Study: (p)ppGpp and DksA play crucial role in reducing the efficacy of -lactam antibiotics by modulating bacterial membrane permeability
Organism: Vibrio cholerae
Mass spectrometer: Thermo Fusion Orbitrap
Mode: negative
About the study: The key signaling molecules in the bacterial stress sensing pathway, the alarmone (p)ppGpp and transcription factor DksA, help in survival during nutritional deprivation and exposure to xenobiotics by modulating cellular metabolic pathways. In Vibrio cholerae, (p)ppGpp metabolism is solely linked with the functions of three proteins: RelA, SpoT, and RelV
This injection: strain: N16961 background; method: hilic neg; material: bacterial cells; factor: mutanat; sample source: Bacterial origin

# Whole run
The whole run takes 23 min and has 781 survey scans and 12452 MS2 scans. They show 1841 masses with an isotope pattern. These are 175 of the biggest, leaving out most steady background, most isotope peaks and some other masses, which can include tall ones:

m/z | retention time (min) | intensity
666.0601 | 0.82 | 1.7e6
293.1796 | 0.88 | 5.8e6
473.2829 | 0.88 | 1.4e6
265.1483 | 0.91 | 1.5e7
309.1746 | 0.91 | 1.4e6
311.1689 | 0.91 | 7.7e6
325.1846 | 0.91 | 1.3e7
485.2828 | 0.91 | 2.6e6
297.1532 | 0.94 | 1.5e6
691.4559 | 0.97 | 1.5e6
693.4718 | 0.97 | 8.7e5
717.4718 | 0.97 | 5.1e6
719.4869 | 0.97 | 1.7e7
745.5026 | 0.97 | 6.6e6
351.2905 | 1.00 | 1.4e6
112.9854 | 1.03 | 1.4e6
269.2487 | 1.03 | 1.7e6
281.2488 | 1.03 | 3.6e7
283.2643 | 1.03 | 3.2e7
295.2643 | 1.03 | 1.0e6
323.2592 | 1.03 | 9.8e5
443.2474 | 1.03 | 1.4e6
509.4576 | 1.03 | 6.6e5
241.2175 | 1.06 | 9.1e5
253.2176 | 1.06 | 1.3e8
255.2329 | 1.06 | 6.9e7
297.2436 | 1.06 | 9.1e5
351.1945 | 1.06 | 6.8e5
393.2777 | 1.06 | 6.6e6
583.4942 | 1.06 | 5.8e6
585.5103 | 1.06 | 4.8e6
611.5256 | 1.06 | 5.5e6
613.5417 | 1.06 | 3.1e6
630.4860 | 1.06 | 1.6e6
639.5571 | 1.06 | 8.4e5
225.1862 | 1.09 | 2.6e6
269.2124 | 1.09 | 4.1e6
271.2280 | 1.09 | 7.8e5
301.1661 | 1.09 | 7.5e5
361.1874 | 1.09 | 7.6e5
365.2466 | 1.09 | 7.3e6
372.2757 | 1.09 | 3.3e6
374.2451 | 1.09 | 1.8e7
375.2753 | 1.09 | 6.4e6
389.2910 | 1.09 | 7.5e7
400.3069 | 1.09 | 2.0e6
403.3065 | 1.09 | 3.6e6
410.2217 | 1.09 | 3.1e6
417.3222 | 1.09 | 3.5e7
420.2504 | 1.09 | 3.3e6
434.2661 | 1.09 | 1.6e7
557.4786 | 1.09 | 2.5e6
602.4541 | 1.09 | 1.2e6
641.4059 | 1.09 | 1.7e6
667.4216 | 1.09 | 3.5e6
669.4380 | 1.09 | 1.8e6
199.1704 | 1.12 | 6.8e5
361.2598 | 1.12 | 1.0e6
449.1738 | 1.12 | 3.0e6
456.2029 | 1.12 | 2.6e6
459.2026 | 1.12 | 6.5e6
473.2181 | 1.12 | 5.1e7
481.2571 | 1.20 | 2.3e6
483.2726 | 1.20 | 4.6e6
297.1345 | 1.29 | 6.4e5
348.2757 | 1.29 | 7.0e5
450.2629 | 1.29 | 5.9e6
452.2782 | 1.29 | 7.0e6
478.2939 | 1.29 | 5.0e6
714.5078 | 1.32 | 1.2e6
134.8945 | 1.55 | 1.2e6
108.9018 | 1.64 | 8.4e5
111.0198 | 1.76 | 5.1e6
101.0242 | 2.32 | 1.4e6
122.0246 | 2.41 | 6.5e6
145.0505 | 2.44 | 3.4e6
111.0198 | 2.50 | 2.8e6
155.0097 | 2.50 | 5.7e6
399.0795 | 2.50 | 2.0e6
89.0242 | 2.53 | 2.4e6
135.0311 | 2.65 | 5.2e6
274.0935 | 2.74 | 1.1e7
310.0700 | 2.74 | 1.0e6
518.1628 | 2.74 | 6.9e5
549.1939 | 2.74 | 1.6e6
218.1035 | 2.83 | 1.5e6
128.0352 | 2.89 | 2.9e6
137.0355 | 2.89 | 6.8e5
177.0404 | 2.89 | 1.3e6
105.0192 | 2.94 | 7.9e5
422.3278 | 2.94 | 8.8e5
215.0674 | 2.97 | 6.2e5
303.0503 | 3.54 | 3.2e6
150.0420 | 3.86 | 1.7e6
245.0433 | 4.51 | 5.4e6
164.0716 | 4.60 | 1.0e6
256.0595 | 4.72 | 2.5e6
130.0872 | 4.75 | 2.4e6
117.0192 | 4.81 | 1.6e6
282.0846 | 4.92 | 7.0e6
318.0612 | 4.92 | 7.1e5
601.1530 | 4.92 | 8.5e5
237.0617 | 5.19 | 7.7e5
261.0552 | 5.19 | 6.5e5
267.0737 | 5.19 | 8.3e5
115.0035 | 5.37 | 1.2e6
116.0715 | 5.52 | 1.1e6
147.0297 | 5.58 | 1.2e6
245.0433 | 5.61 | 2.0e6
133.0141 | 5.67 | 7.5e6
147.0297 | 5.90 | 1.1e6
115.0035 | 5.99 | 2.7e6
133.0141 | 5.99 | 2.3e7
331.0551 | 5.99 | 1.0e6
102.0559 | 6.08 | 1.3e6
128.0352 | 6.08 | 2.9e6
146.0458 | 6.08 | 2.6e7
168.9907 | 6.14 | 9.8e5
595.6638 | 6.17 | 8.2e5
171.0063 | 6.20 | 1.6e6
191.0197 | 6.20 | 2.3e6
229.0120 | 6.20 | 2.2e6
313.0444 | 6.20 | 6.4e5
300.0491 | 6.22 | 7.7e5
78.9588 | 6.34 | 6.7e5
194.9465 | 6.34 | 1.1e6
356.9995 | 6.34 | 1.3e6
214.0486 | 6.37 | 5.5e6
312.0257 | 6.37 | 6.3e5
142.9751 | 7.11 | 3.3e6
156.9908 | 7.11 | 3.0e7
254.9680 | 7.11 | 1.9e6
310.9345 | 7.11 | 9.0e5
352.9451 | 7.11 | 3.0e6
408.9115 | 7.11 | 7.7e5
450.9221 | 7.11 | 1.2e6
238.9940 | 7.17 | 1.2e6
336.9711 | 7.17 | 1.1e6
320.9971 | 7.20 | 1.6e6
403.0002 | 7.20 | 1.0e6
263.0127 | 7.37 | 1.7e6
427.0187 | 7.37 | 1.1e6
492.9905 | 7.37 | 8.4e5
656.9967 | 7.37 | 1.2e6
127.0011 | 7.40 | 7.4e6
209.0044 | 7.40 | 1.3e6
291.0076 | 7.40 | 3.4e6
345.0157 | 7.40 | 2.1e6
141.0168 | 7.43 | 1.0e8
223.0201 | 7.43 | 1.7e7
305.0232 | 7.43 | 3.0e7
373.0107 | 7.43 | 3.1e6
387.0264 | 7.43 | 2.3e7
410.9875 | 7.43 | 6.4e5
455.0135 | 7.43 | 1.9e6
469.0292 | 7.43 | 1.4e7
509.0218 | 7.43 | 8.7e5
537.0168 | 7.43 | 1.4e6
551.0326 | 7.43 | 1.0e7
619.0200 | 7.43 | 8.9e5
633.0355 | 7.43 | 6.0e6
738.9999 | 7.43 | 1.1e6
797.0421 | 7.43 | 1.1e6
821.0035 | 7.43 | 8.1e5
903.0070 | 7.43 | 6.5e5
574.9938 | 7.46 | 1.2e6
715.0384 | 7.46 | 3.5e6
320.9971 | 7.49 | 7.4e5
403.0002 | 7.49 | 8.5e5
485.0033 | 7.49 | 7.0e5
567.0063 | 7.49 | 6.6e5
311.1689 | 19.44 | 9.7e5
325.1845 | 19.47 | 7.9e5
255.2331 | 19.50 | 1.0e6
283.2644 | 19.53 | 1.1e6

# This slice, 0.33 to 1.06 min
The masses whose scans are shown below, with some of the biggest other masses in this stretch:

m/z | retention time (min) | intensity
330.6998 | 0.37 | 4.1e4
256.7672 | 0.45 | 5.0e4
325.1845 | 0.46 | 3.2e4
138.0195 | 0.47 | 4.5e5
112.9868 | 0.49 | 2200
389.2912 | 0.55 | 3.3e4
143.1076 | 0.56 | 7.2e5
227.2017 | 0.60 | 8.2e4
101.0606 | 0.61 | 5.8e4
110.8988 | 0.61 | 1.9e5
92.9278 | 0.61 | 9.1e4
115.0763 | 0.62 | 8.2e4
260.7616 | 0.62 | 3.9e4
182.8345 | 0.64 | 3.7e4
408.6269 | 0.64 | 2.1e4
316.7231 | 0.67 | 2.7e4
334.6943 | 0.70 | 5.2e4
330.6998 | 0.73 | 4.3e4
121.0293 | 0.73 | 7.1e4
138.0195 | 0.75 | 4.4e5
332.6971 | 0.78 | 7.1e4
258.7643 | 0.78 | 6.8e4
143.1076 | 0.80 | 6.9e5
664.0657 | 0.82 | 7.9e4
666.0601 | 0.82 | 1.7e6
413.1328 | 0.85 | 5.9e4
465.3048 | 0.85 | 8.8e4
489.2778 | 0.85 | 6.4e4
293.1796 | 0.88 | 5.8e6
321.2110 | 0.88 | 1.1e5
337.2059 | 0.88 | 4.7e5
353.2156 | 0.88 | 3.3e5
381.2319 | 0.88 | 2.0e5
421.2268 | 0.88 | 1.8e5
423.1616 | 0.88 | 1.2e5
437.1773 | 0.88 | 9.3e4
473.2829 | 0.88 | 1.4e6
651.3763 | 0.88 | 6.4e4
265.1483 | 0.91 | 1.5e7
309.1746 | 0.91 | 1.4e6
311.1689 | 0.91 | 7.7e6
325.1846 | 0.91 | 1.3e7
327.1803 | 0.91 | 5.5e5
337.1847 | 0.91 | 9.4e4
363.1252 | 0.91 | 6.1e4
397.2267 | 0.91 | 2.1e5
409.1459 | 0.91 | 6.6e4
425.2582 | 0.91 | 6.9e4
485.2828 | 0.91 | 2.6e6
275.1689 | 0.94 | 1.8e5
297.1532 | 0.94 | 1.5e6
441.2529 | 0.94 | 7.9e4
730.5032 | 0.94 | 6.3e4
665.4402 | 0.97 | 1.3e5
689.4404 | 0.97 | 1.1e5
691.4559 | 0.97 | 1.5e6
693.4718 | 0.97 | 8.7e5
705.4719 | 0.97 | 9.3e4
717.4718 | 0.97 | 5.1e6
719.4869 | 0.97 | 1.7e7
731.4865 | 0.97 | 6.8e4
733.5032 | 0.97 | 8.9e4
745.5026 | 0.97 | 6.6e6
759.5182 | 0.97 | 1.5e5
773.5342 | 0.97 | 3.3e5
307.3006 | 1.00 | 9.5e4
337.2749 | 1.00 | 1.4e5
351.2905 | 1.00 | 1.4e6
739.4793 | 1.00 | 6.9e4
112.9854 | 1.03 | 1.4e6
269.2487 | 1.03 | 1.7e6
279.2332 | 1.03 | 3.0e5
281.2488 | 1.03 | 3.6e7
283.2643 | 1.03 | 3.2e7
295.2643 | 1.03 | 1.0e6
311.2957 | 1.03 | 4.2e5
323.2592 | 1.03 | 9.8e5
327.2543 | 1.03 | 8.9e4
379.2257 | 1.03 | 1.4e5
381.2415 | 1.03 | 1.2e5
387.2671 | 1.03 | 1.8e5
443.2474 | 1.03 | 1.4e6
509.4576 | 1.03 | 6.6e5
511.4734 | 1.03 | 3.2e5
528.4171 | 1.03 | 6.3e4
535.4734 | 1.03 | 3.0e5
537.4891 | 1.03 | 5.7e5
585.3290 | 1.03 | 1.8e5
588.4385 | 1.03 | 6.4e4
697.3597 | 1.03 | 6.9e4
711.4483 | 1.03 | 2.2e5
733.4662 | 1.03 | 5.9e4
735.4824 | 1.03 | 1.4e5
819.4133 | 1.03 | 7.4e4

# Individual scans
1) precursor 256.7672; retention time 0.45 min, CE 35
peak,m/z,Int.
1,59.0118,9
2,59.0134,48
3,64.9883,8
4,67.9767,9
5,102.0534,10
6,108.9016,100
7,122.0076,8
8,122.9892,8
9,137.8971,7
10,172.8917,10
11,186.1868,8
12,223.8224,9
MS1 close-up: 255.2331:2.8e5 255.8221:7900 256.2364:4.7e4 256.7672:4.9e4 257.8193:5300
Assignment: Likely inorganic or metal-containing ion. This scan alone may not settle the call. The spectrum may be mixed.

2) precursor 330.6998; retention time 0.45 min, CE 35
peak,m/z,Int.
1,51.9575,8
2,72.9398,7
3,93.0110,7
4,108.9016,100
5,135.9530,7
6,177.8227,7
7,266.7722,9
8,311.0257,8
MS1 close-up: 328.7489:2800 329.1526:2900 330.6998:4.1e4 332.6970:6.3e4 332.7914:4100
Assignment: Likely inorganic or metal-containing ion.

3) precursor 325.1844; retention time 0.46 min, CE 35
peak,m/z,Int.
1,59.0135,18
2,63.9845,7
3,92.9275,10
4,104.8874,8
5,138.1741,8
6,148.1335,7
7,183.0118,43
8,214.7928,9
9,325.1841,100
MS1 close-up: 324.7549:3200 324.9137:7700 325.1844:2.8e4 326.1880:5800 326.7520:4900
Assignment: Best ion formula, uncertain: C18H29O3S-.
Peaks: m/z 325.1841 precursor | m/z 183.0118 C8H7O3S- (loss of C10H22) | m/z 59.0135 C2H3O2-
Chance of each structure for C18H30O3S [M-H]-: 2-dodecylbenzenesulfonic acid, CCCCCCCCCCCCc1ccccc1S(=O)(=O)O: 0.27 | Dodecylbenzenesulfonic acid, CCCCCCCCCCCCc1ccc(S(=O)(=O)O)cc1: 0.04 | 4-dodecan-3-ylbenzenesulfonic acid, CCCCCCCCCC(CC)c1ccc(S(=O)(=O)O)cc1: 0.03 | something else: 0.66

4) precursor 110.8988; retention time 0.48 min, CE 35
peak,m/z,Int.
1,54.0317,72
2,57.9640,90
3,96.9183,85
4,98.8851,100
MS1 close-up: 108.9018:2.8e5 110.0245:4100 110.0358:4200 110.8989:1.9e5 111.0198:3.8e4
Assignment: Likely inorganic or metal-containing ion.

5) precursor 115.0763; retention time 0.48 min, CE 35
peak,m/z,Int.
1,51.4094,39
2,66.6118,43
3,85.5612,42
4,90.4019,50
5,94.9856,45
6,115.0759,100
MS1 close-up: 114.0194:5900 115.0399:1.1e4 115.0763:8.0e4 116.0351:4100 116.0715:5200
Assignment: Best ion formula, uncertain: C6H11O2-. This scan alone may not settle the call. Much of the strong signal is not assigned to this ion.

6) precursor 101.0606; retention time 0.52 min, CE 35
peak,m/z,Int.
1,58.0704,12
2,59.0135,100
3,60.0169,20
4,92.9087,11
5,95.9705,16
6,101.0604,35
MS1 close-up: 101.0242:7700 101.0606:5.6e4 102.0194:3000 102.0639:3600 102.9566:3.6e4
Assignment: Best ion formula, uncertain: C5H9O2-.
Peaks: m/z 101.0604 precursor | m/z 59.0135 C2H3O2- (loss of C3H6)
Chance of each structure for C5H10O2 [M-H]-: isovalerate, CC(C)CC(=O)O: 0.09 | Propyl acetate, CCCOC(C)=O: 0.03 | something else: 0.88

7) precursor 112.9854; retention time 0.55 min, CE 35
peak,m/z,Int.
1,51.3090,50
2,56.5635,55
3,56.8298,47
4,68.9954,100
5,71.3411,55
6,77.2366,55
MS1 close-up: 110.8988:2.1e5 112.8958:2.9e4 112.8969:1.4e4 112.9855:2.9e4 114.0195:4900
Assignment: Best ion formula, uncertain: C2F3O2-. This scan alone may not settle the call. Much of the strong signal is not assigned to this ion. The spectrum may be mixed.

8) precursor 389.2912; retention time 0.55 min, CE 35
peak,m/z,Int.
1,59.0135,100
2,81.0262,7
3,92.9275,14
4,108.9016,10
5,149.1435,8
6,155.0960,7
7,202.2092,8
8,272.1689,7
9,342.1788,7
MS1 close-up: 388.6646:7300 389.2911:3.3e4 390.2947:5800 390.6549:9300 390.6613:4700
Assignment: Best ion formula, uncertain: C21H41O6-. This scan alone may not settle the call.
Peaks: m/z 59.0135 C2H3O2-

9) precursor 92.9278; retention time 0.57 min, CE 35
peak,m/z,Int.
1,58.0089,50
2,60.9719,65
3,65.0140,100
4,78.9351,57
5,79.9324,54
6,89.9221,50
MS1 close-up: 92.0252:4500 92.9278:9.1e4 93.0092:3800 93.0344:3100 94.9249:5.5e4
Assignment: Likely inorganic or metal-containing ion.

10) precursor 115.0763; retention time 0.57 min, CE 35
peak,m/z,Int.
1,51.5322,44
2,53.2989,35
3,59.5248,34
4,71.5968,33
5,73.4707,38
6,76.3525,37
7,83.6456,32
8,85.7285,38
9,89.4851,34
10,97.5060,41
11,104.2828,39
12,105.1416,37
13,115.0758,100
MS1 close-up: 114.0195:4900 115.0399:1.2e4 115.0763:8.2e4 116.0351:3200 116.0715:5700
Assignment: Best ion formula, uncertain: C6H11O2-. This scan alone may not settle the call. Much of the strong signal is not assigned to this ion.

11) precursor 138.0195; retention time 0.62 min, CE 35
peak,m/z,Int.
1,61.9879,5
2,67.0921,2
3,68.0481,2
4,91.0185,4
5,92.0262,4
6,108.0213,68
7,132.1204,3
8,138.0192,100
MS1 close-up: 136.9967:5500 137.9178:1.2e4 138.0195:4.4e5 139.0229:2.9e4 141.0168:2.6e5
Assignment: Likely formula C6H5NO3 ([M-H]-, ion C6H4NO3-).

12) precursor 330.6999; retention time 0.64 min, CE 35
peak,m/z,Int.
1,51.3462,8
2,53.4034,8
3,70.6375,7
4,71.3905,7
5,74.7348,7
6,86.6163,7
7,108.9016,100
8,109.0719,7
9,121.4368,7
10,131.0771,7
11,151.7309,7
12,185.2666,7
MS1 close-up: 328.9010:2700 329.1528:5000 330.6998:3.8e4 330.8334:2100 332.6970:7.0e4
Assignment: Likely inorganic or metal-containing ion. This scan alone may not settle the call.

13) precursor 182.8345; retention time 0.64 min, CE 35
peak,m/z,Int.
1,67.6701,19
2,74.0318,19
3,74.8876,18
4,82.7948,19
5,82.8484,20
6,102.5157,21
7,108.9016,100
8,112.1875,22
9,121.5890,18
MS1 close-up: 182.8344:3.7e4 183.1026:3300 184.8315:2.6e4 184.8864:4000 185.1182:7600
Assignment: Likely inorganic or metal-containing ion. This scan alone may not settle the call.

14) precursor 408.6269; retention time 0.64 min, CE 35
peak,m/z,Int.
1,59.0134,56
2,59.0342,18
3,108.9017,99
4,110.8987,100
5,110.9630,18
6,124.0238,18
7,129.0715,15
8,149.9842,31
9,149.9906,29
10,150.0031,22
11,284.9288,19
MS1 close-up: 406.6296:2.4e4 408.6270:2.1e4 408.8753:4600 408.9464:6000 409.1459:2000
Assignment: Likely inorganic or metal-containing ion. This scan alone may not settle the call.

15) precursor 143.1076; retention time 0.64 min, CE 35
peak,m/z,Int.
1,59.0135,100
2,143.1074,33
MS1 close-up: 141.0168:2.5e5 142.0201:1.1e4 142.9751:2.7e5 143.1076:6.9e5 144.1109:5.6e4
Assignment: Likely formula C8H16O2 ([M-H]-, ion C8H15O2-). This scan alone may not settle the call.
Peaks: m/z 143.1074 precursor | m/z 59.0135 C2H3O2- (loss of C6H12)
Chance of each structure for C8H16O2 [M-H]-: Hexyl acetate, CCCCCCOC(C)=O: 0.22 | something else: 0.78

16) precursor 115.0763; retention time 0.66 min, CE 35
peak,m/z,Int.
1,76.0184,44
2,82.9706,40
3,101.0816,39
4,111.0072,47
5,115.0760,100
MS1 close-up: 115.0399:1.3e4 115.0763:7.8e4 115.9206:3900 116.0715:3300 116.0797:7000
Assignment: Best ion formula, uncertain: C6H11O2-. Much of the strong signal is not assigned to this ion.

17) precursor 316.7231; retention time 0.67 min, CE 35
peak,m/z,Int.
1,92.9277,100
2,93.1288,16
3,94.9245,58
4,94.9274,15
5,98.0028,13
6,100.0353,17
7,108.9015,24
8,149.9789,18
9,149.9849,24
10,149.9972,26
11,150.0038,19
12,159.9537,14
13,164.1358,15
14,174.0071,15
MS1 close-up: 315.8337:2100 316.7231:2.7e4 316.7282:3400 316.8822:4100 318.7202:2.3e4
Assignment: Likely inorganic or metal-containing ion. This scan alone may not settle the call.

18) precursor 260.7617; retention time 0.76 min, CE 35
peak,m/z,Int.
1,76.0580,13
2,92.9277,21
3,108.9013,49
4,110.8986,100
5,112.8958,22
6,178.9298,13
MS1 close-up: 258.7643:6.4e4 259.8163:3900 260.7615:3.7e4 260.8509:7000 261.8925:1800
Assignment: Likely inorganic or metal-containing ion. This scan alone may not settle the call.

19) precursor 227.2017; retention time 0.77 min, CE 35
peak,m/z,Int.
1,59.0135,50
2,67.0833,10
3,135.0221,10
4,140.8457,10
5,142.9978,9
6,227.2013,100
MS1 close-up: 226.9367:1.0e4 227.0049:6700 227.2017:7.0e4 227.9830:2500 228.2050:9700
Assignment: Likely formula C14H28O2 ([M-H]-, ion C14H27O2-).
Peaks: m/z 227.2013 precursor | m/z 59.0135 C2H3O2- (loss of C12H24)
Chance of each structure for C14H28O2 [M-H]-: Dodecyl acetate, CCCCCCCCCCCCOC(C)=O: 0.25 | dodecan-6-yl acetate, CCCCCCC(CCCCC)OC(C)=O: 0.03 | something else: 0.72

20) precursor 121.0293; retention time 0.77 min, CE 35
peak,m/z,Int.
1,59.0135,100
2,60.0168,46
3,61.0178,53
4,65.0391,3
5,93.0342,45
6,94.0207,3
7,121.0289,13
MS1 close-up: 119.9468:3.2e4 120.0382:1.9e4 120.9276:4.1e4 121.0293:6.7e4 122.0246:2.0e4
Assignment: Likely formula C7H6O2 ([M-H]-, ion C7H5O2-).

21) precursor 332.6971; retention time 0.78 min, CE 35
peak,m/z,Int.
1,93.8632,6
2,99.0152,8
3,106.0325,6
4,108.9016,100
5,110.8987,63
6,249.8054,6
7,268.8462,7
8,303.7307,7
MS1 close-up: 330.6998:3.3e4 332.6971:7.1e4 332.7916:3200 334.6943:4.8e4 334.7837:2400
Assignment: Likely inorganic or metal-containing ion. This scan alone may not settle the call.

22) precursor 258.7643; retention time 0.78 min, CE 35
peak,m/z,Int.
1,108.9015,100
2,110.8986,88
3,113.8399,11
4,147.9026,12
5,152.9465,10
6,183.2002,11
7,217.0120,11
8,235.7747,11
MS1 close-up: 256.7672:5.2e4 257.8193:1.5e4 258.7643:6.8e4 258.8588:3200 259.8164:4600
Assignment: Likely inorganic or metal-containing ion.

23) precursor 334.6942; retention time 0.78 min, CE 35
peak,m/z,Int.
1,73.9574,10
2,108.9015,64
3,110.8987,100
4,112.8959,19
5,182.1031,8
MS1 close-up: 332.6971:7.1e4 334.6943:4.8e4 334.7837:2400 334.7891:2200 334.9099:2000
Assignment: Likely inorganic or metal-containing ion.

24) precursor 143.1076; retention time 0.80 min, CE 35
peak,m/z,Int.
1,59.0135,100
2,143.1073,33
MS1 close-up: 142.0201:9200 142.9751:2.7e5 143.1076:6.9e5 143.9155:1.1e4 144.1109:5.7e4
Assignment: Likely formula C8H16O2 ([M-H]-, ion C8H15O2-).
Peaks: m/z 143.1073 precursor | m/z 59.0135 C2H3O2- (loss of C6H12)
Chance of each structure for C8H16O2 [M-H]-: Hexyl acetate, CCCCCCOC(C)=O: 0.25 | something else: 0.75

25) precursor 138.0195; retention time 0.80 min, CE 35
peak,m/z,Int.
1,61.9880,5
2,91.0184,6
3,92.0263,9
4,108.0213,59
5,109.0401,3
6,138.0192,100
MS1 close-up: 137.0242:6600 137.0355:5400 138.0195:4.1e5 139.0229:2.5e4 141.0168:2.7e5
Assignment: Likely formula C6H5NO3 ([M-H]-, ion C6H4NO3-).

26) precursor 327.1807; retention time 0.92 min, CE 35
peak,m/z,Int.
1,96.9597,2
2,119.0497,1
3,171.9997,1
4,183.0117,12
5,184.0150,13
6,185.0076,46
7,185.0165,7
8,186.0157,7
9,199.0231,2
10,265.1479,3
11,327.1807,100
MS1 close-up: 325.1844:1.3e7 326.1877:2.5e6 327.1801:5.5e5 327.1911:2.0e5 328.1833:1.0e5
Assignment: Best ion formula, uncertain: C18H29O3S-. The selected precursor is its M+2 isotope peak.

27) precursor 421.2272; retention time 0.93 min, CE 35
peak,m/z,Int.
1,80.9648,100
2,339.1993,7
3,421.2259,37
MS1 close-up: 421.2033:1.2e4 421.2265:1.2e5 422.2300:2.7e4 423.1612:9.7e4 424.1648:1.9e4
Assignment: Likely formula C20H38O7S ([M-H]-, ion C20H37O7S-).
Peaks: m/z 421.2259 precursor | m/z 339.1993 C19H31O3S- | m/z 80.9648 HO3S-

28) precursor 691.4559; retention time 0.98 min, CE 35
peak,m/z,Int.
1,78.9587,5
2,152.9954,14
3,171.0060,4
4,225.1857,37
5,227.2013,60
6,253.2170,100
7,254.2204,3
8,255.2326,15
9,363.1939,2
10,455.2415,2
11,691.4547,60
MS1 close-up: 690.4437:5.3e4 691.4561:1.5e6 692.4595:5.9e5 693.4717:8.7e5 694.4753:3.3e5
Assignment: Fragments are those of a phosphatidylglycerol (or its isomer BMP). Mass fits PG 14:0_16:1, C36H69O10P, as [M-H]-.
Peaks: m/z 691.4547 precursor | m/z 255.2326 C16H31O2- | m/z 253.2170 C16H29O2- | m/z 227.2013 C14H27O2- | m/z 225.1857 C14H25O2- | m/z 152.9954 C3H6O5P- | m/z 78.9587 O3P-

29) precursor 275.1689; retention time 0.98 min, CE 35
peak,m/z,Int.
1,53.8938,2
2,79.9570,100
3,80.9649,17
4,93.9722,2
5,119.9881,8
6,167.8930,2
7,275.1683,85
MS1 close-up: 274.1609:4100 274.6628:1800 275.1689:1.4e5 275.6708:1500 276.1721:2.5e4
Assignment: Likely formula C14H28O3S ([M-H]-, ion C14H27O3S-).
Peaks: m/z 275.1683 precursor | m/z 80.9649 HO3S- (loss of C14H26)
Chance of each structure for C14H28O3S [M-H]-: tetradec-1-ene-1-sulfonic acid, CCCCCCCCCCCCC=CS(=O)(=O)O: 0.44 | something else: 0.56

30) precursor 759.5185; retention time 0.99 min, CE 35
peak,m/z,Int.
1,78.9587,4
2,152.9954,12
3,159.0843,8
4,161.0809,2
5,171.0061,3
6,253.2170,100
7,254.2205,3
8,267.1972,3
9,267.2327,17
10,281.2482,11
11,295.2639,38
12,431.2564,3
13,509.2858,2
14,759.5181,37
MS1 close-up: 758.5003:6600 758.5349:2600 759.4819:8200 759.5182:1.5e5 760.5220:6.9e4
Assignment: Lipid: PG 16:1_19:1 (C41H77O10P, [M-H]-).
Peaks: m/z 759.5181 precursor | m/z 295.2639 C19H35O2- | m/z 281.2482 C18H33O2- | m/z 267.2327 C17H31O2- | m/z 253.2170 C16H29O2- | m/z 152.9954 C3H6O5P- | m/z 78.9587 O3P-

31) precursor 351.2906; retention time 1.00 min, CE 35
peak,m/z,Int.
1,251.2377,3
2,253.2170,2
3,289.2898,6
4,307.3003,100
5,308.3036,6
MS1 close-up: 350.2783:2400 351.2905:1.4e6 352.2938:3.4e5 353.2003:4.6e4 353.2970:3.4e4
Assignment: Likely formula C22H40O3 ([M-H]-, ion C22H39O3-).
Peaks: m/z 307.3003 C21H39O- (loss of CO2) | m/z 289.2898 C21H37- (loss of CH2O3)
Chance of each structure for C22H40O3 [M-H]-: 5-hexadecyl-5-hydroxy-3,4-dimethylfuran-2-one, CCCCCCCCCCCCCCCCC1(O)OC(=O)C(C)=C1C: 0.12 | 5-hexyl-4-hydroxy-2-undecyl-2,3-dihydropyran-6-one, CCCCCCCCCCCC1CC(O)=C(CCCCCC)C(=O)O1: 0.08 | something else: 0.80

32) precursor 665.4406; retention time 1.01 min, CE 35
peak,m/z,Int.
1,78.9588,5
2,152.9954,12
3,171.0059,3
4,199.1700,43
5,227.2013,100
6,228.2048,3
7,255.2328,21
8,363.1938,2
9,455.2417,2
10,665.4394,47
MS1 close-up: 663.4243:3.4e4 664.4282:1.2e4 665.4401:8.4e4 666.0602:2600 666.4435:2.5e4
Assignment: Level 3: PG 14:0_14:0 | C34H67O10P | [M-H]-.
Peaks: m/z 665.4394 precursor | m/z 255.2328 C16H31O2- | m/z 227.2013 C14H27O2- | m/z 199.1700 C12H23O2- | m/z 152.9954 C3H6O5P- | m/z 78.9588 O3P-

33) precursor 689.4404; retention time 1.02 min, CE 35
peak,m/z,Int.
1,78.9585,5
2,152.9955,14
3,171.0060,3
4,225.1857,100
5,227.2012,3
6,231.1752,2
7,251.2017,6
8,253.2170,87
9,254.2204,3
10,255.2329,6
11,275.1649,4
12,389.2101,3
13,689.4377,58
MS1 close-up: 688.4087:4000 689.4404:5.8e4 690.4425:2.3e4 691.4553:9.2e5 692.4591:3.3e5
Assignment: Lipid: PG 14:1_16:1 (C36H67O10P, [M-H]-). Double-bond positions are not determined.
Peaks: m/z 689.4377 precursor | m/z 275.1649 C17H23O3- | m/z 255.2329 C16H31O2- | m/z 253.2170 C16H29O2- | m/z 251.2017 C16H27O2- | m/z 225.1857 C14H25O2- | m/z 152.9955 C3H6O5P- | m/z 78.9585 O3P-

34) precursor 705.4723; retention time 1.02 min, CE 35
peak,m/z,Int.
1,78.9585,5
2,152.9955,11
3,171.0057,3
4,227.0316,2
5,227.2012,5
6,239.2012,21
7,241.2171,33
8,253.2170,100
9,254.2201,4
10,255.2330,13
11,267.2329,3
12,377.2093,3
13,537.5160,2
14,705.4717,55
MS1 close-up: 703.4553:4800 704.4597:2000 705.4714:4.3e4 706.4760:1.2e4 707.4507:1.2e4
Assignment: PG 31:1, C37H71O10P, [M-H]-; phosphatidylglycerol (or its isomer BMP) by its class-specific fragments. Sum composition; the individual chains are not resolved.
Peaks: m/z 705.4717 precursor | m/z 255.2330 C16H31O2- | m/z 253.2170 C16H29O2- | m/z 241.2171 C15H29O2- | m/z 239.2012 C15H27O2- | m/z 227.2012 C14H27O2- | m/z 152.9955 C3H6O5P- | m/z 78.9585 O3P-

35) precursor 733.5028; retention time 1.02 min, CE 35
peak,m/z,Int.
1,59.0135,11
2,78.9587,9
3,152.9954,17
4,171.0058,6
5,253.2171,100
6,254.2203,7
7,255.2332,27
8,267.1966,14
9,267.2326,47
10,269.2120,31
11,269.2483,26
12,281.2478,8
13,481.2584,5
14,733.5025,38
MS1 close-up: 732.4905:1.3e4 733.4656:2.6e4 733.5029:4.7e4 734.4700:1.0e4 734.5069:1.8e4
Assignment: Lipid: PG 33:1 (C39H75O10P, [M-H]-). Sum composition; the individual chains are not resolved.
Peaks: m/z 733.5025 precursor | m/z 281.2478 C18H33O2- | m/z 269.2483 C17H33O2- | m/z 269.2120 C16H29O3- | m/z 267.2326 C17H31O2- | m/z 267.1966 C16H27O3- | m/z 253.2171 C16H29O2- | m/z 171.0058 C3H8O6P- | m/z 152.9954 C3H6O5P- | m/z 78.9587 O3P- | m/z 59.0135 C2H3O2-

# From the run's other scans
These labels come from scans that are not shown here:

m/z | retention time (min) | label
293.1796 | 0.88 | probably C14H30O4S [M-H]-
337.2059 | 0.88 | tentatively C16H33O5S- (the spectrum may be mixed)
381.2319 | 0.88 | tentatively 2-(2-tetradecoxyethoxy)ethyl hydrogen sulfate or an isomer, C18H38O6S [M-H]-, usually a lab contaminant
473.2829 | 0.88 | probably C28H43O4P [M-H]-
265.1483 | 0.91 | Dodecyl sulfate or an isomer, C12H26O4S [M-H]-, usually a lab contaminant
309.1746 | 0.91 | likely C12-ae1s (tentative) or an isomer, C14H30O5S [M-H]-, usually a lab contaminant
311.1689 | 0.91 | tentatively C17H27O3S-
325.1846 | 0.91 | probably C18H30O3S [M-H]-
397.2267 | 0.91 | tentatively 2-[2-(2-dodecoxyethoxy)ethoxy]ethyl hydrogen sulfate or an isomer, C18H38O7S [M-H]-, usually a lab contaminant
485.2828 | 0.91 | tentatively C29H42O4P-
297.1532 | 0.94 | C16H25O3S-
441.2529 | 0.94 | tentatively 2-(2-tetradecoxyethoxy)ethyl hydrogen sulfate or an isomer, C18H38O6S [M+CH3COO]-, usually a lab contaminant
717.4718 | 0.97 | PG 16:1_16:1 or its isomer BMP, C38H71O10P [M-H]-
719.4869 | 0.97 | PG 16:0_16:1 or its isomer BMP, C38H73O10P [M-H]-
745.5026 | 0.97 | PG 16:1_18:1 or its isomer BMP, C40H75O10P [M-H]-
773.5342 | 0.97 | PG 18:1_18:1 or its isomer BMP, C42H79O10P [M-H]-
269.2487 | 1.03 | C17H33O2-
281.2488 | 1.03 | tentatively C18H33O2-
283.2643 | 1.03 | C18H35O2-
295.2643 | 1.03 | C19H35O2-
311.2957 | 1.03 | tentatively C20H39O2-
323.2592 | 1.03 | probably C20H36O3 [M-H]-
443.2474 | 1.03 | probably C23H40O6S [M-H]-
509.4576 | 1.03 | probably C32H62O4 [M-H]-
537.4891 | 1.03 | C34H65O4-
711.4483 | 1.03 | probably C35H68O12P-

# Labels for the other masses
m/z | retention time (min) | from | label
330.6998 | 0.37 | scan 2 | probably an inorganic or metal-containing ion
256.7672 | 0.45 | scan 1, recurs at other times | probably an inorganic or metal-containing ion (perhaps background, or a peak's tail)
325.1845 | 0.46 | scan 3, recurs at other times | tentatively C18H29O3S- (perhaps background, or a peak's tail)
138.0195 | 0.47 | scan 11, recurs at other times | probably C6H5NO3 [M-H]- (perhaps background, or a peak's tail)
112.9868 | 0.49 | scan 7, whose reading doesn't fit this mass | unassigned
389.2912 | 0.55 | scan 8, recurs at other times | tentatively C21H41O6- (perhaps background, or a peak's tail)
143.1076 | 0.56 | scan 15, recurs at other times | probably C8H16O2 [M-H]- (perhaps background, or a peak's tail)
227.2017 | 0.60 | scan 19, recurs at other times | probably C14H28O2 [M-H]- (perhaps background, or a peak's tail)
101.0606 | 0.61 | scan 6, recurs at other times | tentatively C5H9O2- (perhaps background, or a peak's tail)
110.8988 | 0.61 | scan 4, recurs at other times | probably an inorganic or metal-containing ion (perhaps background, or a peak's tail)
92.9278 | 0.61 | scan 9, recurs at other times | probably an inorganic or metal-containing ion (perhaps background, or a peak's tail)
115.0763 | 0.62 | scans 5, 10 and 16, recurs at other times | tentatively C6H11O2- (the spectrum may be mixed) (perhaps background, or a peak's tail)
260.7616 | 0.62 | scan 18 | probably an inorganic or metal-containing ion
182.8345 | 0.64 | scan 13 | probably an inorganic or metal-containing ion
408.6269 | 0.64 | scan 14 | probably an inorganic or metal-containing ion
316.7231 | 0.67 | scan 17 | probably an inorganic or metal-containing ion
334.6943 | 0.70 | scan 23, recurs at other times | probably an inorganic or metal-containing ion (perhaps background, or a peak's tail)
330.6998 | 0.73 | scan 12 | probably an inorganic or metal-containing ion
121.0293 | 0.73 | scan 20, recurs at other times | probably C7H6O2 [M-H]- (perhaps background, or a peak's tail)
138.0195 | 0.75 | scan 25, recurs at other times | probably C6H5NO3 [M-H]- (perhaps background, or a peak's tail)
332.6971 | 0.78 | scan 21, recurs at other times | probably an inorganic or metal-containing ion (perhaps background, or a peak's tail)
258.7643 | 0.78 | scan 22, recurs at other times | probably an inorganic or metal-containing ion (perhaps background, or a peak's tail)
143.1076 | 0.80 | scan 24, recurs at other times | probably C8H16O2 [M-H]- (perhaps background, or a peak's tail)
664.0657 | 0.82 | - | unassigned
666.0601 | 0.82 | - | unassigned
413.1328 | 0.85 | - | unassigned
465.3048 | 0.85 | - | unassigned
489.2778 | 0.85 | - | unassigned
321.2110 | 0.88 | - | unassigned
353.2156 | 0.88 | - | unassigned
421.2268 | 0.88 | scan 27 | probably C20H38O7S [M-H]-
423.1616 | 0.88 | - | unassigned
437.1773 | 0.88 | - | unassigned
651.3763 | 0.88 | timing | probably [2M-H]- of the molecule that gives 325.1846 (C18H30O3S)
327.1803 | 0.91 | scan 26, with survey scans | probably an isotope peak of 325.1846
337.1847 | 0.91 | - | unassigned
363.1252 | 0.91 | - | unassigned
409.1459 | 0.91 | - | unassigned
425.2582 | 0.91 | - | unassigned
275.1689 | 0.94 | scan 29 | probably C14H28O3S [M-H]-
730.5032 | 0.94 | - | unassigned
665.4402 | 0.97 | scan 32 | PG 14:0_14:0 or its isomer BMP, C34H67O10P [M-H]-
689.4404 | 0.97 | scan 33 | PG 14:1_16:1 or its isomer BMP, C36H67O10P [M-H]-
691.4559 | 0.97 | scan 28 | PG 14:0_16:1 or its isomer BMP, C36H69O10P [M-H]-
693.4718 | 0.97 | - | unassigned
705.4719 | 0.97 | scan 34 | PG 31:1 or its isomer BMP, C37H71O10P [M-H]-
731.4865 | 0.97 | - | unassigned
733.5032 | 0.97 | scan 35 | PG 33:1 or its isomer BMP, C39H75O10P [M-H]-
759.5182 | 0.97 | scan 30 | PG 16:1_19:1 or its isomer BMP, C41H77O10P [M-H]-
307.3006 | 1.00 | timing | probably an in-source fragment of the molecule that gives 351.2905 (C22H40O3)
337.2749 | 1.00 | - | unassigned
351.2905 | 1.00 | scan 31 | probably C22H40O3 [M-H]-
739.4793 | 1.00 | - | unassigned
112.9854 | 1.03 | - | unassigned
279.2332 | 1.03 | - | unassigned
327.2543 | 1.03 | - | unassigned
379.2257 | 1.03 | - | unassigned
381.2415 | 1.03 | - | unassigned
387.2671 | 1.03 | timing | probably [M+Cl]- of the molecule that gives 351.2905 (C22H40O3)
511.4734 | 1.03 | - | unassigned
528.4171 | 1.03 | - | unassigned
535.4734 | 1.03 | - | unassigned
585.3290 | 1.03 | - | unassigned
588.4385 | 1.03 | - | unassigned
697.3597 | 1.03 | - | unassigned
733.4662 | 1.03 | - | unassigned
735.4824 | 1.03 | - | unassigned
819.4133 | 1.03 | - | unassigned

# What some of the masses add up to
- At 0.91 min, 2 masses probably come from one molecule, C18H30O3S: 325.1846 [M-H]- and 651.3763 [2M-H]-.
- At 1.00 min, 3 masses probably come from one molecule, C22H40O3: 351.2905 [M-H]-, 387.2671 [M+Cl]- and 307.3006 fragment.